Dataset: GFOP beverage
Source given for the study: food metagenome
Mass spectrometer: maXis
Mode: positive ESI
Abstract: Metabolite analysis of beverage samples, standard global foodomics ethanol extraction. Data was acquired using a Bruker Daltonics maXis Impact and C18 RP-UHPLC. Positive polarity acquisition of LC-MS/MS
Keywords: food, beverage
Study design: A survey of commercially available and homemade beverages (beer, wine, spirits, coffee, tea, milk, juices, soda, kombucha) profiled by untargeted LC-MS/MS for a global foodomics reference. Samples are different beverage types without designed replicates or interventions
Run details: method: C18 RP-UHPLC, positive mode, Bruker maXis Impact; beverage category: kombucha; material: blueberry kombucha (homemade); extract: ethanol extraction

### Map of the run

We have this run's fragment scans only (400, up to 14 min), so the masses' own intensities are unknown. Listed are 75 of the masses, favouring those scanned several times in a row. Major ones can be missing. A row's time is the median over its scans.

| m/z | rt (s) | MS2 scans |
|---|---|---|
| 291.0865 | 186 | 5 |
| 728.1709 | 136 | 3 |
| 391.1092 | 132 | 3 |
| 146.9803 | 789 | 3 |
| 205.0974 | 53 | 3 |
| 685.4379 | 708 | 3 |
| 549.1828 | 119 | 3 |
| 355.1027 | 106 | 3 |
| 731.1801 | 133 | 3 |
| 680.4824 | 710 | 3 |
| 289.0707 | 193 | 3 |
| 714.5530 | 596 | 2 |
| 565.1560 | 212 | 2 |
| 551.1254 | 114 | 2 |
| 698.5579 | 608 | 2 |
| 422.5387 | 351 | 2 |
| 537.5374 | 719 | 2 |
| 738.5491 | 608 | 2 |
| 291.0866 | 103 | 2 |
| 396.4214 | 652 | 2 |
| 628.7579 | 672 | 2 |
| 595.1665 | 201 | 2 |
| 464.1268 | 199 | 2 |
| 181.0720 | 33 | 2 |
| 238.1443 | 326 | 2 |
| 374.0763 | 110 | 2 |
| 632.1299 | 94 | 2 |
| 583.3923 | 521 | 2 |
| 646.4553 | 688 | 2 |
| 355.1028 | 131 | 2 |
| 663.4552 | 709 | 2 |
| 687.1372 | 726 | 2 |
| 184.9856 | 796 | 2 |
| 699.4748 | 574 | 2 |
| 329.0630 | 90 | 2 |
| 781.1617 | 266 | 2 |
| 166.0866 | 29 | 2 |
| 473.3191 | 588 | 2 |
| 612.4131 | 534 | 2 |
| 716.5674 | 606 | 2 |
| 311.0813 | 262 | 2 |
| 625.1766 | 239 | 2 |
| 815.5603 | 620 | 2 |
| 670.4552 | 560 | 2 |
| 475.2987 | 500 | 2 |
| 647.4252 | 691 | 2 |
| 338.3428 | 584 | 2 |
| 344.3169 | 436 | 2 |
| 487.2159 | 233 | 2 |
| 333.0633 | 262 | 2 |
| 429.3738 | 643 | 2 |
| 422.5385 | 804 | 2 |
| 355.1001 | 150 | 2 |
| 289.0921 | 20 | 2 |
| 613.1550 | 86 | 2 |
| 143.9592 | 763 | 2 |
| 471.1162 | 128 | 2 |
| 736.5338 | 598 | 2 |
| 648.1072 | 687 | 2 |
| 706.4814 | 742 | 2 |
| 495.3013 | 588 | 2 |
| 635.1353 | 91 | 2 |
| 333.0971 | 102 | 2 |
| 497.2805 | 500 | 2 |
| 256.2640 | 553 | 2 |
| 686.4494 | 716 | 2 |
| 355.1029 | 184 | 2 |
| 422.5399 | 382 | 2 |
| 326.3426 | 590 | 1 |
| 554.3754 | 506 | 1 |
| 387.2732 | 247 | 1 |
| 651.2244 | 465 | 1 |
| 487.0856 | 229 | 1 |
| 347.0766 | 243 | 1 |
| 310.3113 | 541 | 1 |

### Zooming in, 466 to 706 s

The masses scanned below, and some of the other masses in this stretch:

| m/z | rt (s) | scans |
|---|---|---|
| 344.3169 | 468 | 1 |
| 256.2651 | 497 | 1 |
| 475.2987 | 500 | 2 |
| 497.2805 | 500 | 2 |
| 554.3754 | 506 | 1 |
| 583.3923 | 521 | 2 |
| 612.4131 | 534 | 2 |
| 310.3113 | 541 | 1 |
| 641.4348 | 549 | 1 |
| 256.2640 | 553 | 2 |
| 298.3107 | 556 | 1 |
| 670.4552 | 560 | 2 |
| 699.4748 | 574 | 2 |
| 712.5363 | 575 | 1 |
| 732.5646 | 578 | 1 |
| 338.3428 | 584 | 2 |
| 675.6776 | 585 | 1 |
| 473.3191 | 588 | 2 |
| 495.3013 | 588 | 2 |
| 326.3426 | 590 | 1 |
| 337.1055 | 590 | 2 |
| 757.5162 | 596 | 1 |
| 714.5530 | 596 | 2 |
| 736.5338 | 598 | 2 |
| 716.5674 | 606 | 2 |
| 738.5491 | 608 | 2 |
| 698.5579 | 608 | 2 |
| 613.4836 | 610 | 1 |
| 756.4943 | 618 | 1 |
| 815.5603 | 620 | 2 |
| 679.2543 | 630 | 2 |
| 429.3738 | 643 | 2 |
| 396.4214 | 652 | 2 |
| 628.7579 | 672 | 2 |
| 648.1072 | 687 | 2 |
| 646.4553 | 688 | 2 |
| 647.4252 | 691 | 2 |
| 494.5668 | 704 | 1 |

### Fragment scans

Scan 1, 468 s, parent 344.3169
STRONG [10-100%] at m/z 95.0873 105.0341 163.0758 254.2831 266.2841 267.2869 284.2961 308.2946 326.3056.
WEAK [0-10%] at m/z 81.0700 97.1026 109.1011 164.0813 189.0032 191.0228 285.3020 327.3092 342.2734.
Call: A weak lead: Cer 20:0;O2, C20H41NO3, [M+H]+.
Peak assignments: 81.0700 C6H9+ | 109.1011 C8H13+ | 266.2841 C18H36N+ (C2H6O3 lost) | 284.2961 C18H38NO+ (C2H4O2 lost) | 308.2946 C20H38NO+ (2 H2O lost) | 326.3056 C20H40NO2+ (H2O lost)

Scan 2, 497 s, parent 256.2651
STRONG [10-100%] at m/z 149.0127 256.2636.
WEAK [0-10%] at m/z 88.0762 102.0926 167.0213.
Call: Ion formula probably C16H34NO+.

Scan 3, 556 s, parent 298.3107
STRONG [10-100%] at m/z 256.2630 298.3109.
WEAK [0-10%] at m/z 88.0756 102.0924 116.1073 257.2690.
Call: Ion C19H40NO+, likely [M+H]+ of C19H39NO; structure open. Likely class: Fatty Acyls.
Peak assignments: 88.0756 C4H10NO+ | 102.0924 C5H12NO+ | 116.1073 C6H14NO+ | 256.2630 C16H34NO+ (C3H6 lost) | 298.3109 precursor

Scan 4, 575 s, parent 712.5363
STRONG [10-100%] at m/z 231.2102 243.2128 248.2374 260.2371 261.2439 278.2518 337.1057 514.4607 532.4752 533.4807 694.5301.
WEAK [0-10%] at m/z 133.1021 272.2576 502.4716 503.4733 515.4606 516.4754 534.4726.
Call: A weak lead: HexCer 34:3;O3, C40H73NO9, [M+H]+.
Peak assignments: 133.1021 C10H13+ | 248.2374 C17H30N+ | 260.2371 C18H30N+ | 261.2439 C15H33O3+ | 515.4606 C38H59+ | 532.4752 C34H62NO3+ | 533.4807 C34H63NO3+• | 534.4726 C30H64NO6+

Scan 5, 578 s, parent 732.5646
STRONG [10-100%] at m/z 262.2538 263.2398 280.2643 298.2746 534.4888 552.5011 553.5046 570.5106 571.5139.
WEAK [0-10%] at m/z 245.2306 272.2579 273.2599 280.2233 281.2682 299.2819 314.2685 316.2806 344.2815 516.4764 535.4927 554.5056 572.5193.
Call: Ion C40H78NO10+, likely [M+H]+ of C40H77NO10; structure open.
Peak assignments: 262.2538 C18H32N+ | 280.2643 C18H34NO+ | 298.2746 C18H36NO2+ | 534.4888 C34H64NO3+ | 552.5011 C34H66NO4+ | 570.5106 C34H68NO5+

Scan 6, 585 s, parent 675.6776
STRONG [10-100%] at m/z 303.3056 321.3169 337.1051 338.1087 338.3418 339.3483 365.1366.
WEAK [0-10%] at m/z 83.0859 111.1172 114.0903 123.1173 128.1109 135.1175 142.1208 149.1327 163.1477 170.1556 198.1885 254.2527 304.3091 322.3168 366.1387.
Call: Composition C44H87N2O2+; not identified further.

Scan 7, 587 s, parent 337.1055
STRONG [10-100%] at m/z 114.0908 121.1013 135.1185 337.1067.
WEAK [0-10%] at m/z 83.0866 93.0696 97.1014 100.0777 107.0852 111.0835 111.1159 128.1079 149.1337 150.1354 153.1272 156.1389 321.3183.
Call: Ion formula probably C18H18NaO5+. A better scan would help confirm this.

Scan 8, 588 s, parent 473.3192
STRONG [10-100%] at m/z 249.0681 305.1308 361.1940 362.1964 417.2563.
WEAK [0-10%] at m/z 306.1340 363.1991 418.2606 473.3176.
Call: Ion C29H46O3P+, likely [M+H]+ of C29H45O3P; structure open.
Peak assignments: 249.0681 C13H14O3P+ | 305.1308 C17H22O3P+ | 361.1940 C21H30O3P+ | 417.2563 C25H38O3P+ (C4H8 lost) | 473.3176 precursor
Possible structures for C29H45O3P [M+H]+ (probability): CC(C)(C)c1ccc(OP(C)(=O)Oc2ccc(C(C)(C)C)cc2C(C)(C)C)c(C(C)(C)C)c1 0.25 | bis(2,4-ditert-butylphenyl) methyl phosphite, COP(Oc1ccc(C(C)(C)C)cc1C(C)(C)C)Oc1ccc(C(C)(C)C)cc1C(C)(C)C 0.14 | Cc1cc(C(C)(C)C)c(OP(O)Oc2ccc(C(C)(C)C)cc2C(C)(C)C)c(C(C)(C)C)c1 0.11 | other 0.50

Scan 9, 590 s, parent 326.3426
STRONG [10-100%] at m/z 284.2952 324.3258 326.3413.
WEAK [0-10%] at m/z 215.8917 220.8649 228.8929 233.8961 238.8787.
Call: Composition C21H44NO+; not identified further. A better scan would help confirm this.

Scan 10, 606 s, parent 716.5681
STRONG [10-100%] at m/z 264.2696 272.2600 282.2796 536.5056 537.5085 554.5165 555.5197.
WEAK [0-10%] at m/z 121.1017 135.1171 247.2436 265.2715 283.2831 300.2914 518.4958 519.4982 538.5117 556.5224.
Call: Ion C40H78NO9+, likely [M+H]+ of C40H77NO9; structure open. Likely class: Sphingolipids.
Peak assignments: 264.2696 C18H34N+ | 282.2796 C18H36NO+ | 518.4958 C34H64NO2+ | 536.5056 C34H66NO3+ | 554.5165 C34H68NO4+

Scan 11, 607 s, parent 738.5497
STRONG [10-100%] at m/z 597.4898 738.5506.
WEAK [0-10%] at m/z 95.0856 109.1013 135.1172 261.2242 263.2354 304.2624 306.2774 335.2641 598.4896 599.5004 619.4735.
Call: Comes out with scan 10, and together they fit one molecule, C40H77NO9, as [M+H]+ there and [M+Na]+ here. Lipid HexCer 34:1;O3 (C40H77NO9, [M+Na]+); chains and positions are not fixed. This ion alone may not settle the call.
Peak assignments: 263.2354 C16H32NaO+ | 304.2624 C18H35NNaO+ | 306.2774 C18H37NNaO+ | 597.4898 C39H65O4+ | 599.5004 C37H68NaO4+ | 738.5506 precursor

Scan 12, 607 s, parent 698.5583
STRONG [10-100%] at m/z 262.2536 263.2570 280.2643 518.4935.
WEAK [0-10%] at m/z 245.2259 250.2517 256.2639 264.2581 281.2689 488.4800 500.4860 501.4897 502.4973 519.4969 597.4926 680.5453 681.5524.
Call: Ion C40H76NO8+, likely [M+H]+ of C40H75NO8; structure open. Likely class: Sphingolipids.
Peak assignments: 262.2536 C18H32N+ | 280.2643 C18H34NO+ | 518.4935 C34H64NO2+ | 680.5453 C40H74NO7+ (H2O lost)

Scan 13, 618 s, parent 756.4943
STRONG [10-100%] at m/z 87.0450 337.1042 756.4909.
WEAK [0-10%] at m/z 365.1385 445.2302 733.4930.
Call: Formula candidates: C37H74NO12S+ 0.22.

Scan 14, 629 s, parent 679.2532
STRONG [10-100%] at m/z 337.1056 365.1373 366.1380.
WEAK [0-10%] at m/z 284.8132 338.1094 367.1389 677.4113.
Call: Formula candidates: C26H44N2NaO17+ 0.11.

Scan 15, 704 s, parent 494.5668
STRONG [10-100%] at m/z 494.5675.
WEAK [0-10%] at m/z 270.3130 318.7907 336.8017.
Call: Ion formula probably C34H72N+.

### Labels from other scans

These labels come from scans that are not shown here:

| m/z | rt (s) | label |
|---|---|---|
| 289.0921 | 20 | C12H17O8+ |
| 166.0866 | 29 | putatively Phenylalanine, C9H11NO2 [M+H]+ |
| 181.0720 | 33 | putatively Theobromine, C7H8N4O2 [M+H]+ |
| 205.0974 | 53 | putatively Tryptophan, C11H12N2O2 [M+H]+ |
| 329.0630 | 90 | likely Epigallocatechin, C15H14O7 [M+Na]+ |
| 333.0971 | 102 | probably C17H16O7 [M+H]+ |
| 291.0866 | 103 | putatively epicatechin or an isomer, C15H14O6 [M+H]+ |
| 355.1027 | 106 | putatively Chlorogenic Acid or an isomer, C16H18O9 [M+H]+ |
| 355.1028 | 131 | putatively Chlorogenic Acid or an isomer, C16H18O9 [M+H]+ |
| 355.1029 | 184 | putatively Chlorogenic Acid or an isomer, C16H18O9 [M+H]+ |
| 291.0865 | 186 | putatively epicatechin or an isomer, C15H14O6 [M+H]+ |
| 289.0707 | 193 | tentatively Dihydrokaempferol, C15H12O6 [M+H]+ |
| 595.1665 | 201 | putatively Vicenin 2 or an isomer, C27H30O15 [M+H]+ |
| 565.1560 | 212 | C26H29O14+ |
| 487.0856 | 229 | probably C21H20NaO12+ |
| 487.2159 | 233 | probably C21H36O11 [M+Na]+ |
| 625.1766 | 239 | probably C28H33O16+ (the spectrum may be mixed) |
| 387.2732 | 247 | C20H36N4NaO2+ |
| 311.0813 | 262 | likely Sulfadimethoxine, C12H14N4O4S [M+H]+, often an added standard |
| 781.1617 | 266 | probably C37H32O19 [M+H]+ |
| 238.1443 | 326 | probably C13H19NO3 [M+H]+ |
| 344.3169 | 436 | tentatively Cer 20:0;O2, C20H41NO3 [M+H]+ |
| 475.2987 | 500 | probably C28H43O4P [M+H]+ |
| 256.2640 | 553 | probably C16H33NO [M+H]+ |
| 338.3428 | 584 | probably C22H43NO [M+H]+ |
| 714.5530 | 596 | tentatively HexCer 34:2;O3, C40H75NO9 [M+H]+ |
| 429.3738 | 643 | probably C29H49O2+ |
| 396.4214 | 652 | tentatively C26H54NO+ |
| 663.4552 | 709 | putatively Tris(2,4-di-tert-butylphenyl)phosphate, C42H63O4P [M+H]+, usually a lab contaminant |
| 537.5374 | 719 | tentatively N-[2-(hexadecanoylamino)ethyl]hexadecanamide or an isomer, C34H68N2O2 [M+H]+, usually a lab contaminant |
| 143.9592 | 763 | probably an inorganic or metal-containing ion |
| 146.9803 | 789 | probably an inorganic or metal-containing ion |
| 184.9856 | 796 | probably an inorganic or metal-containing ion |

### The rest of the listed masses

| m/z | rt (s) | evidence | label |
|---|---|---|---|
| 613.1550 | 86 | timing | probably [2M+H]+ of the molecule that gives 329.0630 (likely Epigallocatechin) |
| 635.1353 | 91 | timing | probably [2M+Na]+ of the molecule that gives 329.0630 (likely Epigallocatechin) |
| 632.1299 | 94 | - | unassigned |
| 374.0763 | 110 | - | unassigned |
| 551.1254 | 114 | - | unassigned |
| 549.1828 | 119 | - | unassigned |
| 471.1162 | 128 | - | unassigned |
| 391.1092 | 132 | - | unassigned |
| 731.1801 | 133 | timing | probably [2M+Na]+ of the molecule that gives 355.1028 (putatively Chlorogenic Acid or an isomer) |
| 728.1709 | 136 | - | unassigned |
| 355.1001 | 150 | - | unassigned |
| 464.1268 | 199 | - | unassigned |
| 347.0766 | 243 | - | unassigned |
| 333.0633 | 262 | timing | probably [M+Na]+ of the molecule that gives 311.0813 (likely Sulfadimethoxine), often an added standard |
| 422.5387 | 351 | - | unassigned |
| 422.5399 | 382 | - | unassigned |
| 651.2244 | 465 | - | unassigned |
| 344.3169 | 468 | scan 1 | tentatively Cer 20:0;O2, C20H41NO3 [M+H]+ |
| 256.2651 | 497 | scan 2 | tentatively C16H34NO+ |
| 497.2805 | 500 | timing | probably [M+Na]+ of the molecule that gives 475.2987 (C28H43O4P) |
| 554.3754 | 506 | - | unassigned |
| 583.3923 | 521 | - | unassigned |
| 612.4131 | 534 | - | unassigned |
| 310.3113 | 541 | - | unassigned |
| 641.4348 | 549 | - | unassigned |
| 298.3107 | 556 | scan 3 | probably C19H39NO [M+H]+ |
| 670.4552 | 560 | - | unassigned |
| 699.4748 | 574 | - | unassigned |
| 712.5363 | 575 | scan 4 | tentatively HexCer 34:3;O3, C40H73NO9 [M+H]+ |
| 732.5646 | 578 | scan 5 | probably C40H77NO10 [M+H]+ |
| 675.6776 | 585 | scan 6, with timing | probably [2M+H]+ of the molecule that gives 338.3428 (C22H43NO) |
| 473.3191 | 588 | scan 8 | probably C29H45O3P [M+H]+ |
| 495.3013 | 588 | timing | probably [M+Na]+ of the molecule that gives 473.3191 (C29H45O3P) |
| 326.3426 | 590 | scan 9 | probably C21H44NO+ |
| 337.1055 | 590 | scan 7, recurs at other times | tentatively C18H18NaO5+ (perhaps background, or a peak's tail) |
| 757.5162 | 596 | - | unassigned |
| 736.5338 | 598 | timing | probably [M+Na]+ of the molecule that gives 714.5530 (tentatively HexCer 34:2;O3) |
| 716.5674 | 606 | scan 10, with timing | probably [M+H]+ of the molecule that gives 738.5491 (likely HexCer 34:1;O3) |
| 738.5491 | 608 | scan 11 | likely HexCer 34:1;O3, C40H77NO9 [M+Na]+ |
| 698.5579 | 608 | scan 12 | probably C40H75NO8 [M+H]+ |
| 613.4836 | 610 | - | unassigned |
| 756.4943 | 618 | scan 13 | unassigned |
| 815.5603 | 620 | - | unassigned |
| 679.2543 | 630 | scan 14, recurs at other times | unassigned (perhaps background, or a peak's tail) |
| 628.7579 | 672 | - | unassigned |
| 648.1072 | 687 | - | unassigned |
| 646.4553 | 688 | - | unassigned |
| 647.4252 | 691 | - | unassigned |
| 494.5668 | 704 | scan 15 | tentatively C34H72N+ |
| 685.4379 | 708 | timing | probably [M+Na]+ of the molecule that gives 663.4552 (putatively Tris(2,4-di-tert-butylphenyl)phosphate), usually a lab contaminant |
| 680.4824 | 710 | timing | probably [M+NH4]+ of the molecule that gives 663.4552 (putatively Tris(2,4-di-tert-butylphenyl)phosphate), usually a lab contaminant |
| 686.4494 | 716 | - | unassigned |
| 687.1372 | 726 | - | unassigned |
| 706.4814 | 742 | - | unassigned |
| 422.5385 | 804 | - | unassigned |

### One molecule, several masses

- At 90 s, 3 masses probably come from one molecule, likely Epigallocatechin (C15H14O7): 329.0630 [M+Na]+, 613.1550 [2M+H]+ and 635.1353 [2M+Na]+.
- At 131 s, 2 masses probably come from one molecule, putatively Chlorogenic Acid or an isomer (C16H18O9): 355.1028 [M+H]+ and 731.1801 [2M+Na]+.
- At 262 s, 2 masses probably come from one molecule, likely Sulfadimethoxine (C12H14N4O4S), often an added standard: 311.0813 [M+H]+ and 333.0633 [M+Na]+.
- At 500 s, 2 masses probably come from one molecule, C28H43O4P: 475.2987 [M+H]+ and 497.2805 [M+Na]+.
- At 584 s, 2 masses probably come from one molecule, C22H43NO: 338.3428 [M+H]+ and 675.6776 [2M+H]+.
- At 588 s, 2 masses probably come from one molecule, C29H45O3P: 473.3191 [M+H]+ and 495.3013 [M+Na]+.
- At 596 s, 2 masses probably come from one molecule, tentatively HexCer 34:2;O3 (C40H75NO9): 714.5530 [M+H]+ and 736.5338 [M+Na]+.
- At 608 s, 2 masses probably come from one molecule, likely HexCer 34:1;O3 (C40H77NO9): 738.5491 [M+Na]+ and 716.5674 [M+H]+.
- At 709 s, 3 masses probably come from one molecule, putatively Tris(2,4-di-tert-butylphenyl)phosphate (C42H63O4P), usually a lab contaminant: 663.4552 [M+H]+, 685.4379 [M+Na]+ and 680.4824 [M+NH4]+.